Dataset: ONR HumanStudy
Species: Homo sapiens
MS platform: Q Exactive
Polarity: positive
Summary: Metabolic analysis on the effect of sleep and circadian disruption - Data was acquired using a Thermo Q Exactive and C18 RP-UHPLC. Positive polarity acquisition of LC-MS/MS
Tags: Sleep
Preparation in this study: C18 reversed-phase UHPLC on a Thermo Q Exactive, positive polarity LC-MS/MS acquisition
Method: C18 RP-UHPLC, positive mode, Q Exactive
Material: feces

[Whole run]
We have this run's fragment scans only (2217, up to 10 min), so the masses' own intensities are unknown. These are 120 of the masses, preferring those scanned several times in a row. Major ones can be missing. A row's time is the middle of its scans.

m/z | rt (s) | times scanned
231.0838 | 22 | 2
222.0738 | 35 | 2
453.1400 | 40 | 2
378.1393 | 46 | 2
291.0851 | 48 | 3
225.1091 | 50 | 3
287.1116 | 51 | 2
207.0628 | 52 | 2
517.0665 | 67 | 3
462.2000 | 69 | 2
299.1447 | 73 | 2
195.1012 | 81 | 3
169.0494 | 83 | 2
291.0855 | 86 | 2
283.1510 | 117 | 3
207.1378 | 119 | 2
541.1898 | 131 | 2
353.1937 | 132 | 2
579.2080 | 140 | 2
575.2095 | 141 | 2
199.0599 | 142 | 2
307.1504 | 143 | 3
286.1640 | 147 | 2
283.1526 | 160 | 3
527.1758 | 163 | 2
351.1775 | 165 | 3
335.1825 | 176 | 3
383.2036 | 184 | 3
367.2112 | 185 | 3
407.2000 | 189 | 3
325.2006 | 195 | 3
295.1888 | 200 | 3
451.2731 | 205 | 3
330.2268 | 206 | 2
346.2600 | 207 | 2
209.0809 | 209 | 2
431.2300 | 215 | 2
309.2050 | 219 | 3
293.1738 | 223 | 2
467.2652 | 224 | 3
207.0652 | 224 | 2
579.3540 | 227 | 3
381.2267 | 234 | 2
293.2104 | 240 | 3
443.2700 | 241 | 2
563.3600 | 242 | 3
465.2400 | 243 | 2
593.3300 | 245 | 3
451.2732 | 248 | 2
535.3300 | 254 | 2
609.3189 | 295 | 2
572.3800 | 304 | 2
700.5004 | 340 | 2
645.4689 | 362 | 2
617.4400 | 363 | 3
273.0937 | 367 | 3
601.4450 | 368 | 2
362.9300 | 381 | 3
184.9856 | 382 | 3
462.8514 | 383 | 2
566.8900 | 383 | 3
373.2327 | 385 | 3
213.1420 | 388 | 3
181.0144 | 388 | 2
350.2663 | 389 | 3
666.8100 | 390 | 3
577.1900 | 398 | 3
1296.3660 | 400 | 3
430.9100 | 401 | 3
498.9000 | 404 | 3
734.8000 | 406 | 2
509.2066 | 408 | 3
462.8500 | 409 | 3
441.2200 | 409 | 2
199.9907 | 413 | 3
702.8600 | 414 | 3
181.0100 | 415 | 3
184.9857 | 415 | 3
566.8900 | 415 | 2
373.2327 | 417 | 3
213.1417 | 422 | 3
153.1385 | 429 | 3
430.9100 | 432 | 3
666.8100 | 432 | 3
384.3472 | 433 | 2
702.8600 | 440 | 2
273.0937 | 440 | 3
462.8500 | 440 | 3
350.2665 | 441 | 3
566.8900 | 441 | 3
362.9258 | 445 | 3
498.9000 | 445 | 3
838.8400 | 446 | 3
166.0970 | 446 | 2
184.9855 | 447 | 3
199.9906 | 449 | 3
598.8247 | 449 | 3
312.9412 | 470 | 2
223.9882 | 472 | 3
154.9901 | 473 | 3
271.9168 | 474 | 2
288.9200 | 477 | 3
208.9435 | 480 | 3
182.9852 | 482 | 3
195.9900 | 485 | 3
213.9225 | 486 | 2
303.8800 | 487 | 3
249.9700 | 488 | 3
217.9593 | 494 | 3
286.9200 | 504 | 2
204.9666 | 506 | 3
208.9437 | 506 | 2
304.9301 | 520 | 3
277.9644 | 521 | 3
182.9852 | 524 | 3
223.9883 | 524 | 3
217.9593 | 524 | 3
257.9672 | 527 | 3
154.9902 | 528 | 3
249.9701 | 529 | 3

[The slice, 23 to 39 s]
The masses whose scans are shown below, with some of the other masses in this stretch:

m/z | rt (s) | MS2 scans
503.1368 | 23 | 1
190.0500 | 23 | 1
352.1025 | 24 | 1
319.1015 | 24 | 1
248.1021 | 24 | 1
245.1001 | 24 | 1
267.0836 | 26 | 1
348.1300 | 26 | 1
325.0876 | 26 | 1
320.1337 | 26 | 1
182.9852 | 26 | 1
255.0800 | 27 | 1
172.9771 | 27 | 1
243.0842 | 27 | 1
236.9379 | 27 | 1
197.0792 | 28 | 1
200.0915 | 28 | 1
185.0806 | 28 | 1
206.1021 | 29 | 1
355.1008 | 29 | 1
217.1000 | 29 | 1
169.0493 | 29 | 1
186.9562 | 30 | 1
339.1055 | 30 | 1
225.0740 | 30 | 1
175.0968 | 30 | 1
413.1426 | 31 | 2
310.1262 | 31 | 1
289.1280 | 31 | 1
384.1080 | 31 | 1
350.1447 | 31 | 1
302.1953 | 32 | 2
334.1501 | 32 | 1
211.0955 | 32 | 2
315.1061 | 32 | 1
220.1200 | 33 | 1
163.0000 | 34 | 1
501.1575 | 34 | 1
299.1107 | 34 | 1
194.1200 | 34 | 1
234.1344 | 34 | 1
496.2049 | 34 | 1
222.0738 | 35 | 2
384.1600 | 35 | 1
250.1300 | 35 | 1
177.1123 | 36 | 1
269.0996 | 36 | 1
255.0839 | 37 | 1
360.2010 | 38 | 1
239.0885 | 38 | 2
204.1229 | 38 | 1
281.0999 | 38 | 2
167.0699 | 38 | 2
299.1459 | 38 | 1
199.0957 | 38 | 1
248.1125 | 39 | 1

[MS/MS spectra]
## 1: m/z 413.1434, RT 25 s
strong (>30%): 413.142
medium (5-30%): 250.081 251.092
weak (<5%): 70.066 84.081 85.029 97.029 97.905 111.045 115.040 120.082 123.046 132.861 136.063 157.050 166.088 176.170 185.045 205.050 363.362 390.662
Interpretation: Mass differences fit C6H10O5 to 251.092. Fragments with one fitting formula: 111.045 C6H7O2+, 97.029 C5H5O2+, 85.029 C4H5O2+, 84.081 C5H10N+, 70.066 C4H8N+. Formula: undetermined. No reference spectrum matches.

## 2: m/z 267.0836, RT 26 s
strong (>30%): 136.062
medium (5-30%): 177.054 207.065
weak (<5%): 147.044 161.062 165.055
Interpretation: Composition C11H16NaO6+; not identified further. Another ion of the same compound would help confirm this. Much of the strong signal is not assigned to this ion.

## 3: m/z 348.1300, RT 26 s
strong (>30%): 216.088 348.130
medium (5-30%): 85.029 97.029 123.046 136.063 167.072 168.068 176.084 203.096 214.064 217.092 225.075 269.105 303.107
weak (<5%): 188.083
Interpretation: Likely Kinetin Riboside, OCC1OC(n2cnc3c(NCc4ccco4)ncnc32)C(O)C1O or a close isomer (C15H17N5O5, [M+H]+).
Annotated peaks: 348.130: C15H18N5O5+ (precursor); 303.107: C14H15N4O4+ (CH3NO lost); 269.105: C14H13N4O2+ (CH5NO3 lost); 216.088: C10H10N5O+; 97.029: C5H5O2+; 85.029: C4H5O2+
Candidates for C15H17N5O5 [M+H]+, with the chance of each: Kinetin Riboside, OCC1OC(n2cnc3c(NCc4ccco4)ncnc32)C(O)C1O (0.37); other (0.63)

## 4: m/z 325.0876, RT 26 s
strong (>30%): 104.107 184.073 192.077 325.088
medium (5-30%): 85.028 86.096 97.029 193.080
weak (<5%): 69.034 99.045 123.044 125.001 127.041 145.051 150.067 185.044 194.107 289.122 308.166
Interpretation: Fragments with one fitting formula: 104.107 C5H14NO+, 99.045 C5H7O2+, 97.029 C5H5O2+, 86.096 C5H12N+, 85.028 C4H5O2+. Formula: undetermined. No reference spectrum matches.

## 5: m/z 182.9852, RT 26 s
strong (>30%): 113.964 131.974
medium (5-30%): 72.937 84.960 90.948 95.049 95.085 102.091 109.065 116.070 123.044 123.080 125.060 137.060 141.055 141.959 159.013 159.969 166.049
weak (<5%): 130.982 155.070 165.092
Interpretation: Reads as inorganic or metal-containing ion. A better scan would help confirm this.

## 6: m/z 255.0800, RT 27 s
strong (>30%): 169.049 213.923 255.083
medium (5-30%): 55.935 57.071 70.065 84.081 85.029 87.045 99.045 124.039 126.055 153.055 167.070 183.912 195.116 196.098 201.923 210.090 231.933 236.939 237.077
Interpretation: Fragments with one fitting formula: 99.045 C5H7O2+, 87.045 C4H7O2+, 85.029 C4H5O2+, 84.081 C5H10N+, 70.065 C4H8N+, 57.071 C4H9+. Formula: undetermined. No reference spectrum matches.

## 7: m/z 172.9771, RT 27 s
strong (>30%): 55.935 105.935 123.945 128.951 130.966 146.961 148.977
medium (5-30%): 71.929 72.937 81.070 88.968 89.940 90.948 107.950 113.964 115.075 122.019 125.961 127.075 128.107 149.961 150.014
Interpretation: Likely iron adduct ion: FeC4H7NO3+.

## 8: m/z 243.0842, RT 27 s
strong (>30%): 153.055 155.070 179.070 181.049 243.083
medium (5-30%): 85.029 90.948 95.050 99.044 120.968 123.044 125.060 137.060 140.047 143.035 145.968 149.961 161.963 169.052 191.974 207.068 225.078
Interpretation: Best ion formula, uncertain: C9H16NaO6+. Another ion of the same compound would help confirm this.

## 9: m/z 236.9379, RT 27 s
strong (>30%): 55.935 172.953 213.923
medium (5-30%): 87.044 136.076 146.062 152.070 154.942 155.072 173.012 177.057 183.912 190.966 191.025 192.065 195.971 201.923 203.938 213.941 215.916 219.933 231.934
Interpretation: Formula: undetermined. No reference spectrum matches.

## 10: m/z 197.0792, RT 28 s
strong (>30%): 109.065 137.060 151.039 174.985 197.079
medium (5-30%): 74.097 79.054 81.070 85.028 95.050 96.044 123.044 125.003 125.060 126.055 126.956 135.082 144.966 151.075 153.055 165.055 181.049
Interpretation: Fragments with one fitting formula: 85.028 C4H5O2+, 81.070 C6H9+, 79.054 C6H7+. Formula: undetermined. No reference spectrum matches.

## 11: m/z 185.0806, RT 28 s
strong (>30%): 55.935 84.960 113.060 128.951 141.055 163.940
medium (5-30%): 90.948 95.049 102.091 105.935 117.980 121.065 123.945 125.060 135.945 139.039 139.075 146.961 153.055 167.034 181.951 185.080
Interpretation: Ion C9H13O4+, likely [M+H]+ of C9H12O4; structure open. Much of the strong signal is not assigned to this ion.

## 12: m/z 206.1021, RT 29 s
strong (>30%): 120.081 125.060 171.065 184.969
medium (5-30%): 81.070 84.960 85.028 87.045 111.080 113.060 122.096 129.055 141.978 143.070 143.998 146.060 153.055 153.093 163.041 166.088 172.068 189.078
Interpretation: Ion C8H16NO5+, likely [M+NH4]+ of C8H12O5; structure open.
Annotated peaks: 171.065: C8H11O4+ (H2O + NH3 lost); 153.055: C8H9O3+ (2 H2O + NH3 lost); 143.070: C7H11O3+ (CH5NO2 lost); 129.055: C6H9O3+ (C2H7NO2 lost); 125.060: C7H9O2+; 113.060: C6H9O2+ (C2H7NO3 lost); 111.080: C7H11O+ (CH5NO4 lost); 87.045: C4H7O2+; 85.028: C4H5O2+; 81.070: C6H9+

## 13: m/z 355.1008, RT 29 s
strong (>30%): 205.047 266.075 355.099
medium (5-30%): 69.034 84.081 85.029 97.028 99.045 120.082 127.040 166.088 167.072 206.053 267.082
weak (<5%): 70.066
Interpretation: Fragments with one fitting formula: 85.029 C4H5O2+, 84.081 C5H10N+. Candidate ion formulas, none certain: C10H20N4O8P+, score 0.18. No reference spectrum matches.

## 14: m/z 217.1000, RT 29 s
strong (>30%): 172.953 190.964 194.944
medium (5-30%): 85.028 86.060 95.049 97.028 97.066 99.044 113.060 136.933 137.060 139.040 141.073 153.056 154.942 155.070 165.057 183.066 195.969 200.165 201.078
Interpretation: Fragments with one fitting formula: 97.066 C6H9O+, 86.060 C4H8NO+, 85.028 C4H5O2+. Formula: undetermined. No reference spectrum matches.

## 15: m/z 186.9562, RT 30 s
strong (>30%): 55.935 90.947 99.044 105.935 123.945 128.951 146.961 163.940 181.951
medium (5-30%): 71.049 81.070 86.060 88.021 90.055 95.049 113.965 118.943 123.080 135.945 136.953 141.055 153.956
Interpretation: Likely iron adduct ion: FeC4H5NO4+.

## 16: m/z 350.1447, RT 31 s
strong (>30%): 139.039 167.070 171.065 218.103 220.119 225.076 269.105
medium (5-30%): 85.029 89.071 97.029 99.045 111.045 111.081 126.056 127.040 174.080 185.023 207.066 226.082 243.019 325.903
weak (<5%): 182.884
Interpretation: Composition C14H24NO9+; not identified further. Likely class: Organooxygen compounds.
Annotated peaks: 225.076: C11H13O5+; 220.119: C9H18NO5+; 218.103: C9H16NO5+; 207.066: C11H11O4+; 171.065: C8H11O4+; 167.070: C9H11O3+; 139.039: C7H7O3+; 127.040: C6H7O3+; 111.081: C7H11O+; 111.045: C6H7O2+; 99.045: C5H7O2+; 97.029: C5H5O2+; 85.029: C4H5O2+

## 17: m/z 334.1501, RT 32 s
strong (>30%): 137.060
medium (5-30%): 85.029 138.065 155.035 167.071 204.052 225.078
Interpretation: Composition C14H24NO8+; not identified further. Likely class: Organooxygen compounds.
Annotated peaks: 204.052: C7H10NO6+; 167.071: C9H11O3+; 155.035: C7H7O4+; 137.060: C8H9O2+; 85.029: C4H5O2+

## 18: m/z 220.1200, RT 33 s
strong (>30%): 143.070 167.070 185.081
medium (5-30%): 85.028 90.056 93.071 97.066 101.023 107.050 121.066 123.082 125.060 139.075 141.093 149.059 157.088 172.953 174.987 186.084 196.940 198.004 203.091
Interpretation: Ion C9H18NO5+, likely [M+NH4]+ of C9H14O5; structure open.
Annotated peaks: 203.091: C9H15O5+ (NH3 lost); 185.081: C9H13O4+ (H2O + NH3 lost); 167.070: C9H11O3+ (2 H2O + NH3 lost); 149.059: C9H9O2+; 143.070: C7H11O3+ (C2H7NO2 lost); 139.075: C8H11O2+; 125.060: C7H9O2+; 121.066: C8H9O+; 107.050: C7H7O+; 101.023: C4H5O3+; 97.066: C6H9O+; 93.071: C7H9+; 85.028: C4H5O2+

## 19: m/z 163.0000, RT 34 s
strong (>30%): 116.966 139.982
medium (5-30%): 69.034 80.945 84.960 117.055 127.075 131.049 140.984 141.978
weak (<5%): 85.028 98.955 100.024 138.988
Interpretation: Reads as inorganic or metal-containing ion.

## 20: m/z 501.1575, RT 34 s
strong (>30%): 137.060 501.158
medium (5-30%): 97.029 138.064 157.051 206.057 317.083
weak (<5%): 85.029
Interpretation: Best ion formula, uncertain: C20H30NaO13+.
Annotated peaks: 501.158: C20H30NaO13+ (precursor); 317.083: C11H18NaO9+; 157.051: C7H9O4+; 137.060: C8H9O2+; 97.029: C5H5O2+; 85.029: C4H5O2+
Candidates for C20H30O13 [M+Na]+, with the chance of each: Kelampayoside A, COc1cc(OC2OC(COC3OCC(O)(CO)C3O)C(O)C(O)C2O)cc(OC)c1OC (0.18); other (0.82)

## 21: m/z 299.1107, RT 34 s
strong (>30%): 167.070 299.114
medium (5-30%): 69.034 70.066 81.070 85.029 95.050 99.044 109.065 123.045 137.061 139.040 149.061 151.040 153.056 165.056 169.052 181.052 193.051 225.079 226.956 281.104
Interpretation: Likely calcium adduct ion: CaC8H23N2O7+.

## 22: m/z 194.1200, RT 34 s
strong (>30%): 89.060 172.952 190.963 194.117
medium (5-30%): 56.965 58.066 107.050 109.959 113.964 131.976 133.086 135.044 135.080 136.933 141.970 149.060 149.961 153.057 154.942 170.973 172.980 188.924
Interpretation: Ion C11H16NO2+, likely [M+H]+ of C11H15NO2; structure open. Much of the strong signal is not assigned to this ion.

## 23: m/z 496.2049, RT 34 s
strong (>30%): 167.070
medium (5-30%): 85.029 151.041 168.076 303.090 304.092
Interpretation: Ion C20H34NO13+, likely [M+NH4]+ of C20H30O13; structure open.
Annotated peaks: 303.090: C9H19O11+; 167.070: C9H11O3+; 85.029: C4H5O2+

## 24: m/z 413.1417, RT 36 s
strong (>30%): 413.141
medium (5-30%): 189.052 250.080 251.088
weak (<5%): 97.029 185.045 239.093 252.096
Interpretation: [M+Na]+ of C17H26O10; a weak lead is COc1cc(CC(O)CO)cc(OC)c1OC1OC(CO)C(O)C(O)C1O or something close to it.
Annotated peaks: 413.141: C17H26NaO10+ (precursor); 251.088: C11H16NaO5+; 239.093: C12H15O5+; 189.052: C9H10NaO3+; 185.045: C8H9O5+; 97.029: C5H5O2+

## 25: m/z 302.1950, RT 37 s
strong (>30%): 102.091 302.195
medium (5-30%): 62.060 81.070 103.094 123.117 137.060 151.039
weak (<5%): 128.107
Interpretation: [M+H]+ of C15H27NO5; best candidate, uncertain: CC1(C)CC(OC(=O)CCC(=O)O)CC(C)(C)N1CCO.
Annotated peaks: 302.195: C15H28NO5+ (precursor); 151.039: C8H7O3+; 137.060: C8H9O2+; 128.107: C7H14NO+; 123.117: C9H15+; 102.091: C5H12NO+; 81.070: C6H9+; 62.060: C2H8NO+
Candidates for C15H27NO5 [M+H]+, with the chance of each: CC1(C)CC(OC(=O)CCC(=O)O)CC(C)(C)N1CCO (0.63); CC1(C)CC(O)CC(C)(C)N1CCOC(=O)CCC(=O)O (0.05); CCON1C(C)(C)CC(OC(=O)CCC(=O)O)CC1(C)C (0.04); CC(O)N1C(C)(C)CC(OC(=O)CCC(=O)O)CC1(C)C (0.03); other (0.25)

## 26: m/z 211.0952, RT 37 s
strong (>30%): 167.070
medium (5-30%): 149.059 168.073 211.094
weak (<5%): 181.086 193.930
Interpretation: Composition C11H15O4+; not identified further. A better scan would help confirm this.
Annotated peaks: 211.094: C11H15O4+ (precursor); 181.086: C10H13O3+ (CH2O lost); 167.070: C9H11O3+ (C2H4O lost); 149.059: C9H9O2+ (C2H6O2 lost)

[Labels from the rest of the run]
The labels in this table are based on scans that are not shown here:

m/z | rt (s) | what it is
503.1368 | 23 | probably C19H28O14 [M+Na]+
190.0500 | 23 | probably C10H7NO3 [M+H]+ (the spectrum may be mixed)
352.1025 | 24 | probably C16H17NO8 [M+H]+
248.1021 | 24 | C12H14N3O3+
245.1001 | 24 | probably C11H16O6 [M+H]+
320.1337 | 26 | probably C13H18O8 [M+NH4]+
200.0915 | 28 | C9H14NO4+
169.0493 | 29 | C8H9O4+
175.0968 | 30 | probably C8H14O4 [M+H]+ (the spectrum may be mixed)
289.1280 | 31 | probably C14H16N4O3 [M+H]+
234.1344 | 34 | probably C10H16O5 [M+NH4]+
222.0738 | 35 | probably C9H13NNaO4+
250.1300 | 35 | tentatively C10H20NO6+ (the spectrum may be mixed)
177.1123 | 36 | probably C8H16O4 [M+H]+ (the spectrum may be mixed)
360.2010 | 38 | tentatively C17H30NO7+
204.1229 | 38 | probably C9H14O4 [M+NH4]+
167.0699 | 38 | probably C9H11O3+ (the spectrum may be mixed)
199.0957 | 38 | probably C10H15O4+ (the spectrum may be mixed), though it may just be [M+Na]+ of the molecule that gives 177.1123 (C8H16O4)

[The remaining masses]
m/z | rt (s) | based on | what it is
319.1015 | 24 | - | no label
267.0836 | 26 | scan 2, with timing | probably [M+Na]+ of the molecule that gives 245.1001 (C11H16O6)
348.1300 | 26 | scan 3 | likely Kinetin Riboside or an isomer, C15H17N5O5 [M+H]+
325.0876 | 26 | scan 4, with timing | probably [M+Na]+ of the molecule that gives 320.1337 (C13H18O8)
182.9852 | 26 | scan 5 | probably an inorganic or metal-containing ion
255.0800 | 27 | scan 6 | no label
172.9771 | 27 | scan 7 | probably an iron adduct ion
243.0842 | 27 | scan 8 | tentatively C9H16NaO6+
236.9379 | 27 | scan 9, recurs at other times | no label (perhaps background, or a peak's tail)
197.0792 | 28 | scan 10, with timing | probably [M+Na]+ of the molecule that gives 175.0968 (C8H14O4)
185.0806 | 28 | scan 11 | probably C9H12O4 [M+H]+ (the spectrum may be mixed)
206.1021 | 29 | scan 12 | probably C8H12O5 [M+NH4]+
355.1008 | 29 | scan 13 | no label
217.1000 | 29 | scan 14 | no label
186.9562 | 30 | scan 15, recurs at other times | probably an iron adduct ion (perhaps background, or a peak's tail)
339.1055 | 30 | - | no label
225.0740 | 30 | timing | probably [M+Na]+ of the molecule that gives 220.1200 (C9H14O5)
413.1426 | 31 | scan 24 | tentatively COc1cc(CC(O)CO)cc(OC)c1OC1OC(CO)C(O)C(O)C1O or an isomer, C17H26O10 [M+Na]+
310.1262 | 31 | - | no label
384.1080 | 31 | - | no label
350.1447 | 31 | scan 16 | C14H24NO9+
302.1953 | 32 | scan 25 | tentatively CC1(C)CC(OC(=O)CCC(=O)O)CC(C)(C)N1CCO, C15H27NO5 [M+H]+, usually a lab contaminant
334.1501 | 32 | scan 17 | C14H24NO8+
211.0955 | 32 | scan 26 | probably C11H15O4+
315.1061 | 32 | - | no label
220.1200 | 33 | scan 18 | probably C9H14O5 [M+NH4]+
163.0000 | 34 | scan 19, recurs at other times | probably an inorganic or metal-containing ion (perhaps background, or a peak's tail)
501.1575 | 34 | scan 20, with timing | probably [M+Na]+ of the molecule that gives 496.2049 (C20H30O13)
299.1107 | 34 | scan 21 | probably a calcium adduct ion
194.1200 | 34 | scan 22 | probably C11H15NO2 [M+H]+ (the spectrum may be mixed)
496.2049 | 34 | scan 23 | probably C20H30O13 [M+NH4]+
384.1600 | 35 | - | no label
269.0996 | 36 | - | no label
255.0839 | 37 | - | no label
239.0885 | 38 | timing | probably [M+Na]+ of the molecule that gives 234.1344 (C10H16O5)
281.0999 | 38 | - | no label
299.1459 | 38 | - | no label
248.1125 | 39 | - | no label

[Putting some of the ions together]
- At 24 s, 2 masses probably come from one molecule, C11H16O6: 245.1001 [M+H]+ and 267.0836 [M+Na]+.
- At 26 s, 2 masses probably come from one molecule, C13H18O8: 320.1337 [M+NH4]+ and 325.0876 [M+Na]+.
- At 30 s, 2 masses probably come from one molecule, C8H14O4: 175.0968 [M+H]+ and 197.0792 [M+Na]+.
- At 33 s, 2 masses probably come from one molecule, C9H14O5: 220.1200 [M+NH4]+ and 225.0740 [M+Na]+.
- At 34 s, 2 masses probably come from one molecule, C10H16O5: 234.1344 [M+NH4]+ and 239.0885 [M+Na]+.
- At 34 s, 2 masses probably come from one molecule, C20H30O13: 496.2049 [M+NH4]+ and 501.1575 [M+Na]+.